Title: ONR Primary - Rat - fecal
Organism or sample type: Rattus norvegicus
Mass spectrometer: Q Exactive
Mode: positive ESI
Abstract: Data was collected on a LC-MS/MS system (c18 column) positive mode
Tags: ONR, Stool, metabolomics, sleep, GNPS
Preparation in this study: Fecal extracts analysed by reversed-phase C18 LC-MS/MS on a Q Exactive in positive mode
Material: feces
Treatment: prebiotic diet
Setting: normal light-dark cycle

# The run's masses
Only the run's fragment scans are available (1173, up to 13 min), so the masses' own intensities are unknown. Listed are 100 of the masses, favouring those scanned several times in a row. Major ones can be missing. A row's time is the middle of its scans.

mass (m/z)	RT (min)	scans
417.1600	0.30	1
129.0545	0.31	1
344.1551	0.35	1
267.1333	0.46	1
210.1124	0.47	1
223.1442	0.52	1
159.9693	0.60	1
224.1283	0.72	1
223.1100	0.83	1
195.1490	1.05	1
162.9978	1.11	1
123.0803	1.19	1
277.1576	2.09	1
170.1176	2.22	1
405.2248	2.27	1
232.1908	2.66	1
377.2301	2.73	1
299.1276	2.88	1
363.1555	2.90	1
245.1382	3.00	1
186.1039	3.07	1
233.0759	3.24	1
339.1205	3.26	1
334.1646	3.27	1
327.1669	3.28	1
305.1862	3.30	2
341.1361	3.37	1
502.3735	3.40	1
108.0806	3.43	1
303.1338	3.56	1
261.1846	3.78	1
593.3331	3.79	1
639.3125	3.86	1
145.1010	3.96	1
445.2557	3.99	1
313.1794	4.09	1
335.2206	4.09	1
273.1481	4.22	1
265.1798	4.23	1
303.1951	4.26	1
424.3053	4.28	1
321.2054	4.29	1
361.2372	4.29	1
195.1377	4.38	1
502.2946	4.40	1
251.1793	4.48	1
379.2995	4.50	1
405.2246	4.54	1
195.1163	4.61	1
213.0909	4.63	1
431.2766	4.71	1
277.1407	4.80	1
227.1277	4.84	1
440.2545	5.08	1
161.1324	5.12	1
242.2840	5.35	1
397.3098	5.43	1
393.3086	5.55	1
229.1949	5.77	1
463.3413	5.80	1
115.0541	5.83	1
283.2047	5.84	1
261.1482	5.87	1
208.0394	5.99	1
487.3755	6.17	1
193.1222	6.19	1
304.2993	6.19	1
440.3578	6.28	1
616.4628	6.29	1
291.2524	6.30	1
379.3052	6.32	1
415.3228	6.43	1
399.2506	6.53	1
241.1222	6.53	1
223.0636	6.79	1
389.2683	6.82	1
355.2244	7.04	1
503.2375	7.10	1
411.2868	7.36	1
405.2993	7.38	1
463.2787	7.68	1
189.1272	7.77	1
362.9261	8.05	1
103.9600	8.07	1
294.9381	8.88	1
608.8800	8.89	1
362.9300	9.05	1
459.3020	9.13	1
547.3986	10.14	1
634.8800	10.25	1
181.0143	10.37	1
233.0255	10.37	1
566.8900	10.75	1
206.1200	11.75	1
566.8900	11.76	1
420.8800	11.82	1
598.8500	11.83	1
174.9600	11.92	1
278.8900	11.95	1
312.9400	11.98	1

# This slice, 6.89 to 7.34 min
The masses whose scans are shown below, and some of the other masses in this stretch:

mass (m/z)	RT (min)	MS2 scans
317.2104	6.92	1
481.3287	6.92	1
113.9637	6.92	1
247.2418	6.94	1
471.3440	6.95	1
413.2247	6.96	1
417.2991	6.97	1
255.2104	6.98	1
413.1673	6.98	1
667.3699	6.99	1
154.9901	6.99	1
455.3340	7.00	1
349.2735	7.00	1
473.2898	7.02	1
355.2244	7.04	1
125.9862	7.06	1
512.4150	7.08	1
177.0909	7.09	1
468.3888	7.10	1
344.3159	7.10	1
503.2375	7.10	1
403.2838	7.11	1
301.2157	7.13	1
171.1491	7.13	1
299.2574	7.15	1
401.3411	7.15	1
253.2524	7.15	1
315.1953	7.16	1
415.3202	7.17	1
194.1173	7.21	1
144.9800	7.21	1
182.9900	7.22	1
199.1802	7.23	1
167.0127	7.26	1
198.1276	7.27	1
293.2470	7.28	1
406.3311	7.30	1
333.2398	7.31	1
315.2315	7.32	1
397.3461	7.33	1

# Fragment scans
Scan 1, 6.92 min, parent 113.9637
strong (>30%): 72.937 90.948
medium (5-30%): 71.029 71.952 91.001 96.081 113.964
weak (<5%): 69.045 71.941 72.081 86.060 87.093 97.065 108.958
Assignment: Reads as iron adduct ion (FeC2H4NO+). (p = 0.97)

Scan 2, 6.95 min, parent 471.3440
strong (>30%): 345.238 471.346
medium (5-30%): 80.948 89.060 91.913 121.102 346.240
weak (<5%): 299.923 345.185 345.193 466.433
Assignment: Tentative composition C28H48NaO4+.

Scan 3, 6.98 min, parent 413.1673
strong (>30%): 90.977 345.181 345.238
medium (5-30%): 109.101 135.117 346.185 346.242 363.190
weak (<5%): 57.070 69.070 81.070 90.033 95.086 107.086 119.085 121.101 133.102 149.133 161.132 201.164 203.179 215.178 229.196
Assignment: Small ions: 135.117 C10H15+, 109.101 C8H13+. Formula: undetermined. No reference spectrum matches.

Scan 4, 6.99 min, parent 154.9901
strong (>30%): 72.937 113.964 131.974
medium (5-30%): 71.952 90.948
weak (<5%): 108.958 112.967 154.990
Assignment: Reads as inorganic or metal-containing ion. (p = 0.80)

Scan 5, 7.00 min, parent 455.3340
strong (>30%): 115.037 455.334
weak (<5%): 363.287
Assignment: C24H48NaO6+; most likely C24H48O6 as [M+Na]+. No structure assigned. (p = 1.00).
Peak assignments: m/z 115.037 C3H8NaO3+; m/z 363.287 C21H40NaO3+; m/z 455.334 C24H48NaO6+ (precursor)

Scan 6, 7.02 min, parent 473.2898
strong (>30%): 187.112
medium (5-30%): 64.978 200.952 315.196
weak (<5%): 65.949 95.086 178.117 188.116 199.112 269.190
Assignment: Ranked ion formulas (unconfirmed): C28H41O6+, score 0.25. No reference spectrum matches.

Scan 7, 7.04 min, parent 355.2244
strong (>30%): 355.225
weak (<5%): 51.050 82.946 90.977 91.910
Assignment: Tentative composition C21H32NaO3+.

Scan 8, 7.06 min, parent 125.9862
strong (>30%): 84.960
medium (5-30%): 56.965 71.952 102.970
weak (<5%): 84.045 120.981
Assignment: Reads as calcium adduct ion (CaC3H4NO2+). (p = 0.65)

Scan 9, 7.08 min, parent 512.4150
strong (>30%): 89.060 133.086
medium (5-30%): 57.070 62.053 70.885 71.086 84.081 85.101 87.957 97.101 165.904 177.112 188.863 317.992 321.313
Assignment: [M+NH4]+ of C26H54O8; a weak lead is Dodecylheptaglycol, CCCCCCCCCCCCOCCOCCOCCOCCOCCOCCOCCO or something close to it. (p = 0.51). Likely class: Organooxygen compounds.
Peak assignments: m/z 57.070 C4H9+; m/z 71.086 C5H11+; m/z 85.101 C6H13+; m/z 89.060 C4H9O2+; m/z 97.101 C7H13+; m/z 133.086 C6H13O3+; m/z 177.112 C8H17O4+

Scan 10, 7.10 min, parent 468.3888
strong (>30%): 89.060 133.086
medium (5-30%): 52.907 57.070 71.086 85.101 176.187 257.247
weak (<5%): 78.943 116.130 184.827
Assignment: [M+NH4]+ of C24H50O7; a weak lead is Hexaethylene glycol monododecyl ether, CCCCCCCCCCCCOCCOCCOCCOCCOCCOCCO or something close to it. (p = 0.59). Likely class: Organooxygen compounds.
Peak assignments: m/z 57.070 C4H9+; m/z 71.086 C5H11+; m/z 85.101 C6H13+; m/z 257.247 C16H33O2+

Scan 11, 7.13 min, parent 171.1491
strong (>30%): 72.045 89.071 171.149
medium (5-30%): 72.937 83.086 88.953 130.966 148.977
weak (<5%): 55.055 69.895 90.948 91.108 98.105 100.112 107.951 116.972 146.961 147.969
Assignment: Tentatively 3-Cyclohexyl-1,1-dimethylurea, CN(C)C(=O)NC1CCCCC1 (C9H18N2O, [M+H]+). (p = 0.58).
Structure candidates for C9H18N2O [M+H]+, most likely first: 3-Cyclohexyl-1,1-dimethylurea, CN(C)C(=O)NC1CCCCC1 (0.58); other (0.42)
Peak assignments: m/z 55.055 C4H7+; m/z 72.045 C3H6NO+; m/z 83.086 C6H11+; m/z 89.071 C3H9N2O+; m/z 171.149 C9H19N2O+ (precursor)

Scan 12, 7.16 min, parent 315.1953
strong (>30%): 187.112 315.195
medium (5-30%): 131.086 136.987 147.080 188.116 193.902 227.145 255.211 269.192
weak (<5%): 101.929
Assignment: [M+H]+ of C20H26O3; probably CC(C)c1ccc2c(c1)C(=O)CC1C(C)(C(=O)O)CCCC21C or a near isomer. (p = 0.90).
Structure candidates for C20H26O3 [M+H]+, most likely first: CC(C)c1ccc2c(c1)C(=O)CC1C(C)(C(=O)O)CCCC21C (0.37); CC(C)c1ccc2c(c1)C(=O)CC1C(C)(C)CCCC21C(=O)O (0.06); CC(C)c1ccc2c(c1)C(=O)CC1C(C)(OC=O)CCCC21C (0.05); CC(C)c1ccc2c(c1)CC(=O)C1C(C)(C(=O)O)CCCC21C (0.04); CC(C)c1ccc2c(c1)C(=O)CC1(C)C(C(=O)O)CCCC21C (0.04); other (0.44)
Peak assignments: m/z 131.086 C10H11+; m/z 147.080 C10H11O+; m/z 187.112 C13H15O+; m/z 315.195 C20H27O3+ (precursor)

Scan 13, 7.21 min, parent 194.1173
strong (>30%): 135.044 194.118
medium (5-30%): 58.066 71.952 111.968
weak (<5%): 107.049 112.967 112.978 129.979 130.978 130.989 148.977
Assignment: C11H16NO2+; most likely C11H16NO2 as [M]+. No structure assigned. (p = 0.81).
Structure candidates for C11H16NO2 [M]+, most likely first: (4-carboxyphenyl)methyl-trimethylazanium, C[N+](C)(C)Cc1ccc(C(=O)O)cc1 (0.48); (3-carboxyphenyl)methyl-trimethylazanium, C[N+](C)(C)Cc1cccc(C(=O)O)c1 (0.03); other (0.49)
Peak assignments: m/z 58.066 C3H8N+; m/z 107.049 C7H7O+; m/z 135.044 C8H7O2+; m/z 194.118 C11H16NO2+ (precursor)

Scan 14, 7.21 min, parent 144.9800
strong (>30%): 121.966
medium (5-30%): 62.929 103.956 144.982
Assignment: Reads as inorganic or metal-containing ion. This scan alone may not settle the call. (p = 0.78)

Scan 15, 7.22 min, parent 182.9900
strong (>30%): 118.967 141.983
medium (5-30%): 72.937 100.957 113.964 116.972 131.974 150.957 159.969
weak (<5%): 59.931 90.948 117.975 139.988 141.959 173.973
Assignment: Reads as inorganic or metal-containing ion. (p = 0.80)

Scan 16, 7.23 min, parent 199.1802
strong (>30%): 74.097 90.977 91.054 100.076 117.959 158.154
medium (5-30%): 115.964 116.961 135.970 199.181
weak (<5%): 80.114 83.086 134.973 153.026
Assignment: Tentative composition C11H23N2O+. (p = 0.61). Likely class: Organic carbonic acids and derivatives.
Peak assignments: m/z 74.097 C4H12N+; m/z 83.086 C6H11+; m/z 91.054 C7H7+; m/z 100.076 C5H10NO+; m/z 158.154 C9H20NO+; m/z 199.181 C11H23N2O+ (precursor)

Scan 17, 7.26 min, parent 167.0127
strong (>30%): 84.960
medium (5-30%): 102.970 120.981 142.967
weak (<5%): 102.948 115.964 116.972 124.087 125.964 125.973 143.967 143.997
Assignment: Reads as inorganic or metal-containing ion. (p = 0.80)

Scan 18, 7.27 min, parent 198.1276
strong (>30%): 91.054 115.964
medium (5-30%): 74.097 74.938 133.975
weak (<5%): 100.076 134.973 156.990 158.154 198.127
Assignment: Ion formula C14H16N+; adduct and structure open. Some main peaks are unassigned, so the spectrum may be mixed.

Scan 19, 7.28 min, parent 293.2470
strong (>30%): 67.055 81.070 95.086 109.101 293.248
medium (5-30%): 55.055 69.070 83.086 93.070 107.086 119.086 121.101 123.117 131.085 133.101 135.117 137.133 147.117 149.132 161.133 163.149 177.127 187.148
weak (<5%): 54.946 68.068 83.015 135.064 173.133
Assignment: A weak lead: FA 18:3 methyl ester, C19H32O2, [M+H]+. (p = 0.58).
Peak assignments: m/z 55.055 C4H7+; m/z 67.055 C5H7+; m/z 69.070 C5H9+; m/z 81.070 C6H9+; m/z 83.086 C6H11+; m/z 93.070 C7H9+; m/z 95.086 C7H11+; m/z 107.086 C8H11+; m/z 109.101 C8H13+; m/z 119.086 C9H11+; m/z 121.101 C9H13+; m/z 123.117 C9H15+; m/z 131.085 C10H11+; m/z 133.101 C10H13+; m/z 135.117 C10H15+; m/z 137.133 C10H17+; m/z 147.117 C11H15+; m/z 149.132 C11H17+; m/z 161.133 C12H17+; m/z 163.149 C12H19+; m/z 177.127 C12H17O+; m/z 293.248 C19H33O2+ (precursor)

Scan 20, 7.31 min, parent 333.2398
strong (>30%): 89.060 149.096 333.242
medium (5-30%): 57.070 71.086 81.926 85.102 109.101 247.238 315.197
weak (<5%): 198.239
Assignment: Tentative composition C19H34NaO3+. This ion alone may not settle the call. (p = 0.75).
Peak assignments: m/z 57.070 C4H9+; m/z 71.086 C5H11+; m/z 85.102 C6H13+; m/z 109.101 C8H13+; m/z 149.096 C10H13O+; m/z 333.242 C19H34NaO3+ (precursor)

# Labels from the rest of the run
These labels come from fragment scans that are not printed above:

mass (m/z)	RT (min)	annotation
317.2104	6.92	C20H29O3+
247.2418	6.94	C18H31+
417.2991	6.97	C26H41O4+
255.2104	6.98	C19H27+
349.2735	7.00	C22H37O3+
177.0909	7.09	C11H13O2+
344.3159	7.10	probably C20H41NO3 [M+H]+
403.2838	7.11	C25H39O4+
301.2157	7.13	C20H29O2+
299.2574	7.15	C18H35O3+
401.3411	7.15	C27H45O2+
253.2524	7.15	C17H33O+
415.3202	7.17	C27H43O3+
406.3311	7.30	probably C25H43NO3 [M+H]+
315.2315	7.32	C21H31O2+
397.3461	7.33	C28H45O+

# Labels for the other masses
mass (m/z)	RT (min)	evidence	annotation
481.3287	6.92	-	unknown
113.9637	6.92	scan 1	probably an iron adduct ion
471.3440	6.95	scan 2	tentatively C28H48NaO4+
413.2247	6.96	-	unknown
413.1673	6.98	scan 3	unknown
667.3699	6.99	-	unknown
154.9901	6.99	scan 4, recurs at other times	probably an inorganic or metal-containing ion (perhaps background, or a peak's tail)
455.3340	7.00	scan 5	probably C24H48O6 [M+Na]+
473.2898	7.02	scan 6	unknown
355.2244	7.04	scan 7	tentatively C21H32NaO3+
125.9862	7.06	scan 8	probably a calcium adduct ion
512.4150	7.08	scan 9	tentatively Dodecylheptaglycol or an isomer, C26H54O8 [M+NH4]+, usually a lab contaminant
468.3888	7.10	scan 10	tentatively Hexaethylene glycol monododecyl ether or an isomer, C24H50O7 [M+NH4]+, usually a lab contaminant
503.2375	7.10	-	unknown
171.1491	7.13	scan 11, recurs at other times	tentatively 3-Cyclohexyl-1,1-dimethylurea, C9H18N2O [M+H]+ (perhaps background, or a peak's tail)
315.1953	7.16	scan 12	likely CC(C)c1ccc2c(c1)C(=O)CC1C(C)(C(=O)O)CCCC21C or an isomer, C20H26O3 [M+H]+
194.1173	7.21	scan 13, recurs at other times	probably C11H16NO2 [M]+ (perhaps background, or a peak's tail)
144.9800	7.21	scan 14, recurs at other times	probably an inorganic or metal-containing ion (perhaps background, or a peak's tail)
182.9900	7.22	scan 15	probably an inorganic or metal-containing ion
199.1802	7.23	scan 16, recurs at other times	tentatively C11H23N2O+ (perhaps background, or a peak's tail)
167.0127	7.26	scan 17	probably an inorganic or metal-containing ion
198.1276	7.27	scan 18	probably C14H16N+ (the spectrum may be mixed)
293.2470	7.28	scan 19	tentatively FA 18:3 methyl ester, C19H32O2 [M+H]+
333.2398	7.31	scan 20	tentatively C19H34NaO3+